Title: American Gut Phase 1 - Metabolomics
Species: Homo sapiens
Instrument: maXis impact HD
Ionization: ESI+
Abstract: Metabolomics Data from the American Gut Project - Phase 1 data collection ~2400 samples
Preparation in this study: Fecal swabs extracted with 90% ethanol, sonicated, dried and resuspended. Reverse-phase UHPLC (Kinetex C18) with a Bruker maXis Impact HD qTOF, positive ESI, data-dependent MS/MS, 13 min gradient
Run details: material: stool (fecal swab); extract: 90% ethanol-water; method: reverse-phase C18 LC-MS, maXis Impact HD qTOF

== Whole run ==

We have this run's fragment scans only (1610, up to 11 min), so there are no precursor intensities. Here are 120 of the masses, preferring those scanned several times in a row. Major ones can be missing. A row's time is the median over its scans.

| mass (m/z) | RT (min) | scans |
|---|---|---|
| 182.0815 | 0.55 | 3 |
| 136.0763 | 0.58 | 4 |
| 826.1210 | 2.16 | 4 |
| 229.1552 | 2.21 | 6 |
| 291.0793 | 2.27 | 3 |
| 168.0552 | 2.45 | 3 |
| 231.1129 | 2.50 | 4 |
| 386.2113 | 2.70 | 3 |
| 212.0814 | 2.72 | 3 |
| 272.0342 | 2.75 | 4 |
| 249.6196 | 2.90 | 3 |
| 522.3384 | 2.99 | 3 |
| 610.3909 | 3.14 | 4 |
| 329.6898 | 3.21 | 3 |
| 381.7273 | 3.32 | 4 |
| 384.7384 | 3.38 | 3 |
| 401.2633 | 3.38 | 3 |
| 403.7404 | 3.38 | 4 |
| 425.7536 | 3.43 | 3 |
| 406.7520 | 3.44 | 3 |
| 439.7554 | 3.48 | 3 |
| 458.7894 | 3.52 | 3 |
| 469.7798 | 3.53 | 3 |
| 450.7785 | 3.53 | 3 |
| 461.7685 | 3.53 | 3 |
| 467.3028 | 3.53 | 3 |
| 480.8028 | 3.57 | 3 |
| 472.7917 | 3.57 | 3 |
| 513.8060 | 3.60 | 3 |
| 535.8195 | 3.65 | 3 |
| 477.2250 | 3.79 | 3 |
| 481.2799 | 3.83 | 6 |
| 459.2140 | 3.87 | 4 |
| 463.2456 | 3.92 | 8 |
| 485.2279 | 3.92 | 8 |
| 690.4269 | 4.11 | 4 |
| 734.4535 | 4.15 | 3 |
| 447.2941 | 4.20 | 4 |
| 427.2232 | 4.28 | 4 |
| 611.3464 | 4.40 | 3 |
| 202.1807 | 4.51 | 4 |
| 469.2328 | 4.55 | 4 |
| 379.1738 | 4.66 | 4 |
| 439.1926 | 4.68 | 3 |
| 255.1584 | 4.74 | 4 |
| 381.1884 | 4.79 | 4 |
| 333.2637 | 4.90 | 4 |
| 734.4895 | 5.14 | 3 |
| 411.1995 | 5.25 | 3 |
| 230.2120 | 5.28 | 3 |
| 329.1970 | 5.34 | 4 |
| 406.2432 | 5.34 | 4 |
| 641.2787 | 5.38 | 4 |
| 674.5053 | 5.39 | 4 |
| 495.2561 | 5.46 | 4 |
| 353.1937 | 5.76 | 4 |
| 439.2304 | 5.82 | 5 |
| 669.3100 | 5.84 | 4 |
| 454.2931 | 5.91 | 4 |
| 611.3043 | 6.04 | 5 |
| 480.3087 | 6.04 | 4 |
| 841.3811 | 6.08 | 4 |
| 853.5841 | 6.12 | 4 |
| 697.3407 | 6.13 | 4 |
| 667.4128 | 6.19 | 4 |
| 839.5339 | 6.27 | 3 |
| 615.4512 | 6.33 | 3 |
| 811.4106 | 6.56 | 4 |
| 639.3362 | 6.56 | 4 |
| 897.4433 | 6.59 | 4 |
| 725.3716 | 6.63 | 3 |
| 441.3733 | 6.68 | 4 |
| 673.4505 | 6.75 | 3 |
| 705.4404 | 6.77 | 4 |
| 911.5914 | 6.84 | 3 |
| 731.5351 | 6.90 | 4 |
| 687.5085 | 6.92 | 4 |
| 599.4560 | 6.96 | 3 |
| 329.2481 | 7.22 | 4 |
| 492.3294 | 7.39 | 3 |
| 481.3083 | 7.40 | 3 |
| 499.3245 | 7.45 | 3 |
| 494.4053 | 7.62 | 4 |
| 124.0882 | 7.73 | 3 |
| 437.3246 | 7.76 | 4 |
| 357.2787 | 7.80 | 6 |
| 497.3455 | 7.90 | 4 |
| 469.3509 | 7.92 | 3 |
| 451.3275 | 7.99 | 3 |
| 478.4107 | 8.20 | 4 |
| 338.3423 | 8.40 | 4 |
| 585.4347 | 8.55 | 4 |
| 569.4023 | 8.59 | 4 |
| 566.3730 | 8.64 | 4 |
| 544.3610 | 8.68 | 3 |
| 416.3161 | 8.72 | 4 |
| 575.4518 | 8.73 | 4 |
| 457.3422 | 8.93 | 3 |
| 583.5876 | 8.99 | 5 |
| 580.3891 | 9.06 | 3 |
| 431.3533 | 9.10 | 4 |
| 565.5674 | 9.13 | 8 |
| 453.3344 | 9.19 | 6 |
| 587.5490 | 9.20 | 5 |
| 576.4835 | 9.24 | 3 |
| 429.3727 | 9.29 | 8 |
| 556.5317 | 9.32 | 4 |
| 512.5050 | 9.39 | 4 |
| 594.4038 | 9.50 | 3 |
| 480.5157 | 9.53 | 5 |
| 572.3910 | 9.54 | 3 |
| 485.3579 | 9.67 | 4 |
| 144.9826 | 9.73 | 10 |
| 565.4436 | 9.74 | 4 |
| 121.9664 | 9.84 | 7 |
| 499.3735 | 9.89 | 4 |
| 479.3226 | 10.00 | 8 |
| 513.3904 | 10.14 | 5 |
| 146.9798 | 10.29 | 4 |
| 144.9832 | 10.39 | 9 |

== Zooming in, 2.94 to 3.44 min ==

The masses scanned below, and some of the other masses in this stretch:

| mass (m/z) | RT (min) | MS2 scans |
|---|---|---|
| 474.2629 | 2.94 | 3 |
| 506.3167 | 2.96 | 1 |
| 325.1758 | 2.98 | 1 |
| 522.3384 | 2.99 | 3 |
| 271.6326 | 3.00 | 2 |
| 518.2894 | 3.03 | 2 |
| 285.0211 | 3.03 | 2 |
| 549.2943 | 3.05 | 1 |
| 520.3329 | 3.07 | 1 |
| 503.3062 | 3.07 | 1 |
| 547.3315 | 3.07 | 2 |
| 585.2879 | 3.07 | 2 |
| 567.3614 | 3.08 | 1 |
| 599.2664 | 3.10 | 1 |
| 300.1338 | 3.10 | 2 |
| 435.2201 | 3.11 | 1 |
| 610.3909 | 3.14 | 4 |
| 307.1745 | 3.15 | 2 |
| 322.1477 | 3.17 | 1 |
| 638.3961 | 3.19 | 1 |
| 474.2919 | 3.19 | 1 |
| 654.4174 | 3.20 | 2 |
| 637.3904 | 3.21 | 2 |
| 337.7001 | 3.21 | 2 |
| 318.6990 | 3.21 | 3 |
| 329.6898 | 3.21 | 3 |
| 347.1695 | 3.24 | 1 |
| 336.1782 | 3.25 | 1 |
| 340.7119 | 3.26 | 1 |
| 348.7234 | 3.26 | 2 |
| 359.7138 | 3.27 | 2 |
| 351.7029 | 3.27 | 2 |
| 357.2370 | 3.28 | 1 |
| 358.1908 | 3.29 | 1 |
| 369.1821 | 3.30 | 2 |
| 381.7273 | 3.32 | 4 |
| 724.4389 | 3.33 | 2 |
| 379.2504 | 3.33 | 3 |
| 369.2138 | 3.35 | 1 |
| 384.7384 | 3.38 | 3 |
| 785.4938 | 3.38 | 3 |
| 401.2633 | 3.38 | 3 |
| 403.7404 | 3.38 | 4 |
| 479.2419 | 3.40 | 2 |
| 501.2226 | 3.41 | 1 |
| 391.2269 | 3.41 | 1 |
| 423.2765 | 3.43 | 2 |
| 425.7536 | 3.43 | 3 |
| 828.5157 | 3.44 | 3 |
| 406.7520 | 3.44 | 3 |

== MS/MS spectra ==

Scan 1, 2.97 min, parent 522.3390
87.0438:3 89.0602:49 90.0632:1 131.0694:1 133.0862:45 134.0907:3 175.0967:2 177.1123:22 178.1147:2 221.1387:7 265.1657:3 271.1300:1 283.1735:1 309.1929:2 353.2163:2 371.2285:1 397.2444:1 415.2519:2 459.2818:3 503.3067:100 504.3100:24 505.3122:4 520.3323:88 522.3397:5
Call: By mass alone: 89.0602 C4H9O2+. Possible markers: 89.0602 (polyethylene glycol unit).

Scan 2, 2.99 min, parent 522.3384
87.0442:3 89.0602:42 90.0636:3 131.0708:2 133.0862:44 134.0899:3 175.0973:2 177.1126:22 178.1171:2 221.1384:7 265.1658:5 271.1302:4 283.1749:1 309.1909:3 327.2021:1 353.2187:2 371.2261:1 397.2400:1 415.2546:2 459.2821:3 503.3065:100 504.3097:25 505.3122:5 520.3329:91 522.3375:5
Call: By mass alone: 89.0602 C4H9O2+. Possible markers: 89.0602 (polyethylene glycol unit).

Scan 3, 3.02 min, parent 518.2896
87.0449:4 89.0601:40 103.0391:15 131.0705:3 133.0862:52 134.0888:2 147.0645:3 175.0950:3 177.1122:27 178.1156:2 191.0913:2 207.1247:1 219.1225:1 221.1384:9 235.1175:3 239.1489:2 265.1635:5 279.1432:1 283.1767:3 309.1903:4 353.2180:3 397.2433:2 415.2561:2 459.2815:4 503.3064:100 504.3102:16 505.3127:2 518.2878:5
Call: By mass alone: 103.0391 C4H7O3+, 89.0601 C4H9O2+. Possible markers: 89.0601 (polyethylene glycol unit).

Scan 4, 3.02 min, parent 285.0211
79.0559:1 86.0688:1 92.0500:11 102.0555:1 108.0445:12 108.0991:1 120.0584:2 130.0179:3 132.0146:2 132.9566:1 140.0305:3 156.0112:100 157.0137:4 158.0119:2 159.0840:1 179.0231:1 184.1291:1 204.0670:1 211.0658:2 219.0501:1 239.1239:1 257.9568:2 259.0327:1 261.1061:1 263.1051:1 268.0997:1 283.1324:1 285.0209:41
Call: [M+H]+ of C10H9ClN4O2S, probably Sulfachloropyridazine, Nc1ccc(S(=O)(=O)Nc2ccc(Cl)nn2)cc1. Confidence 0.89.
Peak formulas, by exact mass:
285.0209 precursor
156.0112 C6H6NO2S+
108.0445 C6H6NO+
92.0500 C6H6N+
Possible structures for C10H9ClN4O2S [M+H]+ (probability):
Sulfachloropyridazine, Nc1ccc(S(=O)(=O)Nc2ccc(Cl)nn2)cc1 89%
Sulfaclozine, Nc1ccc(S(=O)(=O)Nc2cncc(Cl)n2)cc1 4%
none of these 7%

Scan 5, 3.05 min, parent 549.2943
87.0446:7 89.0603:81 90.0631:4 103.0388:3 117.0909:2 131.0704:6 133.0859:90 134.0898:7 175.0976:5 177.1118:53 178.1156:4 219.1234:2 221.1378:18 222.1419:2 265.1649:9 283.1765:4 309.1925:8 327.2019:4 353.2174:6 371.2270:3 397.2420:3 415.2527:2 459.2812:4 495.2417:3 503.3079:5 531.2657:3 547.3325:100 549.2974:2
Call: By mass alone: 131.0704 C6H11O3+, 89.0603 C4H9O2+, 87.0446 C4H7O2+. Possible markers: 89.0603 (polyethylene glycol unit).

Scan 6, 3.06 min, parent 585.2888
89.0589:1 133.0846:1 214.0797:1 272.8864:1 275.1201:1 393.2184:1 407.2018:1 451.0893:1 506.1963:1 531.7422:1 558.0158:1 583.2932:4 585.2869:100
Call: Tentative composition C24H50KO13+. This ion alone may not settle the call.

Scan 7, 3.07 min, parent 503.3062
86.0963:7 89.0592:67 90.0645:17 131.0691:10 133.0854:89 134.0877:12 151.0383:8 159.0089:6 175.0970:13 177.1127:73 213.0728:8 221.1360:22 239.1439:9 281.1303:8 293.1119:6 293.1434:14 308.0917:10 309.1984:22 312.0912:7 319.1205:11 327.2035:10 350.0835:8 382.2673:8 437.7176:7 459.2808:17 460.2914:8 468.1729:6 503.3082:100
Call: [M+H]+ of C22H46O12, probably undecaethylene glycol, OCCOCCOCCOCCOCCOCCOCCOCCOCCOCCOCCO. Confidence 0.83.
Peak formulas, by exact mass:
503.3082 precursor
459.2808 C20H43O11+
239.1439 C17H19O+
177.1127 C8H17O4+
175.0970 C8H15O4+
151.0383 C8H7O3+
131.0691 C6H11O3+
89.0592 C4H9O2+
Possible structures for C22H46O12 [M+H]+ (probability):
undecaethylene glycol, OCCOCCOCCOCCOCCOCCOCCOCCOCCOCCOCCO 83%
none of these 17%

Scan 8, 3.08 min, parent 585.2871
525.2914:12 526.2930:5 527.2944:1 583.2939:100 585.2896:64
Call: Tentative composition C24H50KO13+. This ion alone may not settle the call.

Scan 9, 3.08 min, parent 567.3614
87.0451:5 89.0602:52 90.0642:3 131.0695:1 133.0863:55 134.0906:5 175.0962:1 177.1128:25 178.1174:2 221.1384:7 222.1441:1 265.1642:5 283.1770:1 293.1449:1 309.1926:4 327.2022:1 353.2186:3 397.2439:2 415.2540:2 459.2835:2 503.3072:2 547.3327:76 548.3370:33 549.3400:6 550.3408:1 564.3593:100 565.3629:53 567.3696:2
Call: By mass alone: 89.0602 C4H9O2+. Possible markers: 89.0602 (polyethylene glycol unit).

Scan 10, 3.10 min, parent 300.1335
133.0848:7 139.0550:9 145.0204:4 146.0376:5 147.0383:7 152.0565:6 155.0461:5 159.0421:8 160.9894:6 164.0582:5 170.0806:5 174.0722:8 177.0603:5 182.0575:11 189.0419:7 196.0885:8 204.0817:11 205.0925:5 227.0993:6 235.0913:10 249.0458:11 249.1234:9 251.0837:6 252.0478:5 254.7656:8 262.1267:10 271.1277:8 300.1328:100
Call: Tentative composition C11H19ClN7O+. This scan alone may not settle the call.

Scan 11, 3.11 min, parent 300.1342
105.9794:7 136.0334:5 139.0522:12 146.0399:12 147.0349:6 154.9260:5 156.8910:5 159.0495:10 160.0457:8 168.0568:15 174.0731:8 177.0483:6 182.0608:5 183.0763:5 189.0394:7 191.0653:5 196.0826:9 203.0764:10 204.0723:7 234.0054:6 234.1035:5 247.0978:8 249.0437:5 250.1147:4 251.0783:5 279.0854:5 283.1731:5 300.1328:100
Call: Unassigned.

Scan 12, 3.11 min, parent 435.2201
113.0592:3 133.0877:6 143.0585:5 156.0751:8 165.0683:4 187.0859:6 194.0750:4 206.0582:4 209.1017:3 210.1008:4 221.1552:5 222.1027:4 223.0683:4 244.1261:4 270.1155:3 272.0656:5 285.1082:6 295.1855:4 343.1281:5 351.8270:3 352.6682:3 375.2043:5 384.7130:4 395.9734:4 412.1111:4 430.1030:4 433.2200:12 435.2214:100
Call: Tentative composition C18H36NaO10+. This ion alone may not settle the call.

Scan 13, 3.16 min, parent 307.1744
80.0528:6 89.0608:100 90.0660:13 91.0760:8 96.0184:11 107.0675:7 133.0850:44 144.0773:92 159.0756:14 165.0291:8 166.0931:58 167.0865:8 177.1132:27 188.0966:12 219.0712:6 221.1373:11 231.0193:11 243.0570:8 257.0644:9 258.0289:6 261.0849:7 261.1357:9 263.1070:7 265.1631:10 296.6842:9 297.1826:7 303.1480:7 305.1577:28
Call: By mass alone: 159.0756 C6H11N2O3+, 96.0184 C3H2N3O+, 91.0760 C4H11O2+.

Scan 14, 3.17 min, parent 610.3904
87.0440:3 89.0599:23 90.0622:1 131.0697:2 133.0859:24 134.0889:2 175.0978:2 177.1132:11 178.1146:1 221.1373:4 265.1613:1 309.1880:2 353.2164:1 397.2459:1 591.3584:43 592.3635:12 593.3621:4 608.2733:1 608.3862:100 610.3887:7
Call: By mass alone: 89.0599 C4H9O2+. Possible markers: 89.0599 (polyethylene glycol unit).

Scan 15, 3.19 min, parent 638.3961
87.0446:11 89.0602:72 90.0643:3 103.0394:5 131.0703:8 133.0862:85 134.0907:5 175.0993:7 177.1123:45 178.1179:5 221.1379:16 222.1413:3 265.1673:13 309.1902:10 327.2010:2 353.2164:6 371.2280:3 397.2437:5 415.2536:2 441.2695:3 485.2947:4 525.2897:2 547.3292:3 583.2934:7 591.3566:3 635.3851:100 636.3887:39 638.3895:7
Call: C27H60NO15+; most likely C27H56O15 as [M+NH4]+. No structure assigned. Confidence 0.89.
Peak formulas, by exact mass:
638.3895 precursor
309.1902 C14H29O7+
265.1673 C15H23NO3+•
221.1379 C10H21O5+
177.1123 C8H17O4+
131.0703 C6H11O3+
103.0394 C4H7O3+
89.0602 C4H9O2+
87.0446 C4H7O2+
Possible structures for C27H56O15 [M+NH4]+ (probability):
OCCOCCOCCOCCOCCOCCOCCOCCOCCOCCOCCOCCOCCOCO (in silico) 6%
OCCOCCOCCOCCOCCOCCOCCOCCOCCOCCOCCOCCOCC(O)CO (in silico) 5%
none of these 89%

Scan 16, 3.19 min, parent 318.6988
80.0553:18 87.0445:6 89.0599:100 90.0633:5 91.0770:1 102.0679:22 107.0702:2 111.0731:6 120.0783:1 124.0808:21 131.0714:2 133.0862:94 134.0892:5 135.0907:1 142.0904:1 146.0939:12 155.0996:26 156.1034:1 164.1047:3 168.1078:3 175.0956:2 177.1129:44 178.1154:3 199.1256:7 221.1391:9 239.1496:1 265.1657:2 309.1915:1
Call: By mass alone: 89.0599 C4H9O2+, 87.0445 C4H7O2+. Possible markers: 89.0599 (polyethylene glycol unit).

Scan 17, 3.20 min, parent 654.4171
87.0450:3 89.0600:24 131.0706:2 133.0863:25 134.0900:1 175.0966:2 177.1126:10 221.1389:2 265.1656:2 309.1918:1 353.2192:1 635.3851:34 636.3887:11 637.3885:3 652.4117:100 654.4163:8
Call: [M+NH4]+ of C28H58O15, probably HO-PEG14-OH, OCCOCCOCCOCCOCCOCCOCCOCCOCCOCCOCCOCCOCCOCCO. What was isolated is the M+2 isotope of that ion. Confidence 0.71.

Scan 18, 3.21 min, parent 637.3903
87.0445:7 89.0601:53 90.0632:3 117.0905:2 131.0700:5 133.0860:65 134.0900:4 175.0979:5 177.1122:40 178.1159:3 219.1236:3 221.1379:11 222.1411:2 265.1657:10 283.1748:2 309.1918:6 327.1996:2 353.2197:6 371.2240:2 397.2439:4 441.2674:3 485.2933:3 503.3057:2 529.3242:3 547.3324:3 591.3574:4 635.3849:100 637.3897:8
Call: [M+H]+ of C28H58O15; a weak lead is HO-PEG14-OH, OCCOCCOCCOCCOCCOCCOCCOCCOCCOCCOCCOCCOCCOCCO or something close to it. What was isolated is the M+2 isotope of that ion. Confidence 0.55.

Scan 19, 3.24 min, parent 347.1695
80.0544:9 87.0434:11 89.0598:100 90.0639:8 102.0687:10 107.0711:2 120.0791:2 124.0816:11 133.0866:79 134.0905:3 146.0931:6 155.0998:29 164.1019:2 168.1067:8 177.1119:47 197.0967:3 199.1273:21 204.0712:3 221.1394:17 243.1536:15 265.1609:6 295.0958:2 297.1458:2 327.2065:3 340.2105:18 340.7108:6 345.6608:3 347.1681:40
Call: Ranked ion formulas (unconfirmed): C16H27O8+, score 0.18. By mass alone: 89.0598 C4H9O2+, 87.0434 C4H7O2+. Possible markers: 89.0598 (polyethylene glycol unit).

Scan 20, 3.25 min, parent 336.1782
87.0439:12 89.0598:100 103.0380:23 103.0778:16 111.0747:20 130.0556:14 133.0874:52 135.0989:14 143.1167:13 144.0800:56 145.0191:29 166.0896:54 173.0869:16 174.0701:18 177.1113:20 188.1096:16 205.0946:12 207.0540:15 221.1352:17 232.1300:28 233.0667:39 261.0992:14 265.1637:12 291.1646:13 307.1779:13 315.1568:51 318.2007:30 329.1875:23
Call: By mass alone: 144.0800 C10H10N+, 103.0380 C4H7O3+, 89.0598 C4H9O2+, 87.0439 C4H7O2+. Possible markers: 89.0598 (polyethylene glycol unit).

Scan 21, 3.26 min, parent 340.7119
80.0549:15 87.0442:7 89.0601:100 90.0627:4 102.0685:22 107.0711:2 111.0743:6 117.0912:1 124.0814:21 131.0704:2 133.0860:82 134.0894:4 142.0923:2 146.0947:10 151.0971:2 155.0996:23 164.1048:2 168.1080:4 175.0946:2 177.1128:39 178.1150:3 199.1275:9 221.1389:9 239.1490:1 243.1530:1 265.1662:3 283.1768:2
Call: By mass alone: 89.0601 C4H9O2+, 87.0442 C4H7O2+. Possible markers: 89.0601 (polyethylene glycol unit).

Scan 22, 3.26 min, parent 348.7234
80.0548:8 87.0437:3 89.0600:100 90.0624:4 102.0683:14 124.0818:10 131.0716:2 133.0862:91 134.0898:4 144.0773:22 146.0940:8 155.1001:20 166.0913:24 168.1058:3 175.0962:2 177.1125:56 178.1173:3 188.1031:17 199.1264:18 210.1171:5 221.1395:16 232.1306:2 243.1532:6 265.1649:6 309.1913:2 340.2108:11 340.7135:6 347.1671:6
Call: By mass alone: 89.0600 C4H9O2+. Possible markers: 89.0600 (polyethylene glycol unit).

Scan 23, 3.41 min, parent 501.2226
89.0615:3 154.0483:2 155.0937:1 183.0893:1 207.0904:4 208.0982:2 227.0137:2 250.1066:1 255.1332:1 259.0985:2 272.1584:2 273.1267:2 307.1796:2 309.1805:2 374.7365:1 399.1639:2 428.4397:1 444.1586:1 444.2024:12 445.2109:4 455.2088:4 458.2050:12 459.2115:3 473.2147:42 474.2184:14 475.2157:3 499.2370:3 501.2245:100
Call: C25H30N6NaO4+; most likely C25H30N6O4 as [M+Na]+. No structure assigned.

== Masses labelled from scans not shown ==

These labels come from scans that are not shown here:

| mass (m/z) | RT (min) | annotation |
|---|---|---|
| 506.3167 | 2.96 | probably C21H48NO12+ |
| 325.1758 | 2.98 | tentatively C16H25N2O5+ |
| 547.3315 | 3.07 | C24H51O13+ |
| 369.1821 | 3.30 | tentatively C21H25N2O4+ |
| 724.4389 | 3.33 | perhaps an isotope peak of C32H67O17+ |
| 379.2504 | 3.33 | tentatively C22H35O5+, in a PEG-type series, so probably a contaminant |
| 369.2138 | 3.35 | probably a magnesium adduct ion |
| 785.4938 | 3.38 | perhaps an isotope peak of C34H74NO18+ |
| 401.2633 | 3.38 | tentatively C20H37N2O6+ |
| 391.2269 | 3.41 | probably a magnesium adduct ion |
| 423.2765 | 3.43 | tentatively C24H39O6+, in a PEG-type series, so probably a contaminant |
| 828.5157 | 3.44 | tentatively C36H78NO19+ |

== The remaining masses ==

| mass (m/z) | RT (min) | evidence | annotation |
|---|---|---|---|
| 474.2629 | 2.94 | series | probably a PEG-type polymer or detergent, one of a series 44.026 Da apart in neutral mass |
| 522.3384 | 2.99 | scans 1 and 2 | unknown |
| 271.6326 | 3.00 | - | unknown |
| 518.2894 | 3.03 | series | probably a PEG-type polymer or detergent, one of a series 44.026 Da apart in neutral mass |
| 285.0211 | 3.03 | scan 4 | likely Sulfachloropyridazine, C10H9ClN4O2S [M+H]+, often an added standard |
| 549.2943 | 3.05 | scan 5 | unknown |
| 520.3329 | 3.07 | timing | probably [M+NH4]+ of the molecule that gives 503.3062 (likely undecaethylene glycol), usually a lab contaminant |
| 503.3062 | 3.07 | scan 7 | likely undecaethylene glycol, C22H46O12 [M+H]+, usually a lab contaminant |
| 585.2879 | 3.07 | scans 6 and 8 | tentatively C24H50KO13+ |
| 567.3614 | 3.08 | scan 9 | unknown |
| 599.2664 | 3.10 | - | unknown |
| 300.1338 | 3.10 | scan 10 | tentatively C11H19ClN7O+ |
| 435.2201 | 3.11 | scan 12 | tentatively C18H36NaO10+ |
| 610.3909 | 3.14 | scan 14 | unknown |
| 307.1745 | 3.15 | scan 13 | unknown |
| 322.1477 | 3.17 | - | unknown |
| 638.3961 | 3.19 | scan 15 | probably C27H56O15 [M+NH4]+ |
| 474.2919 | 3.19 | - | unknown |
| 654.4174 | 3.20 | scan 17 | perhaps an isotope peak of C28H62NO15+ |
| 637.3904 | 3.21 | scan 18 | perhaps an isotope peak of C28H59O15+ |
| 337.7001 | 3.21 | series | probably a PEG-type polymer or detergent, one of a series 44.026 Da apart in neutral mass |
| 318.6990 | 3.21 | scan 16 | unknown |
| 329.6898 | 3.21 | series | probably a PEG-type polymer or detergent, one of a series 44.026 Da apart in neutral mass |
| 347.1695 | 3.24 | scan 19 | unknown |
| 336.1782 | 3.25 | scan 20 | unknown |
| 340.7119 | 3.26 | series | probably a PEG-type polymer or detergent, one of a series 44.026 Da apart in neutral mass |
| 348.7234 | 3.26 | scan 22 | unknown |
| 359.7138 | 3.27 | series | probably a PEG-type polymer or detergent, one of a series 44.026 Da apart in neutral mass |
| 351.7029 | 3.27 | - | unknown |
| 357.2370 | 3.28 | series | probably a PEG-type polymer or detergent, one of a series 44.026 Da apart in neutral mass |
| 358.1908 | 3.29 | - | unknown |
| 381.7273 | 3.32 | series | probably a PEG-type polymer or detergent, one of a series 44.026 Da apart in neutral mass |
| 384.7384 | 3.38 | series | probably a PEG-type polymer or detergent, one of a series 44.026 Da apart in neutral mass |
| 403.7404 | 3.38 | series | probably a PEG-type polymer or detergent, one of a series 44.026 Da apart in neutral mass |
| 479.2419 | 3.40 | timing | probably [M+H]+ of the molecule that gives 501.2226 (C25H30N6O4) |
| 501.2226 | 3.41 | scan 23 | probably C25H30N6O4 [M+Na]+ |
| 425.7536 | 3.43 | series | probably a PEG-type polymer or detergent, one of a series 44.026 Da apart in neutral mass |
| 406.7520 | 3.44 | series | probably a PEG-type polymer or detergent, one of a series 44.026 Da apart in neutral mass |

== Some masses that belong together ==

- At 3.07 min, 2 masses probably come from one molecule, likely undecaethylene glycol (C22H46O12), usually a lab contaminant: 503.3062 [M+H]+ and 520.3329 [M+NH4]+.
- At 3.41 min, 2 masses probably come from one molecule, C25H30N6O4: 501.2226 [M+Na]+ and 479.2419 [M+H]+.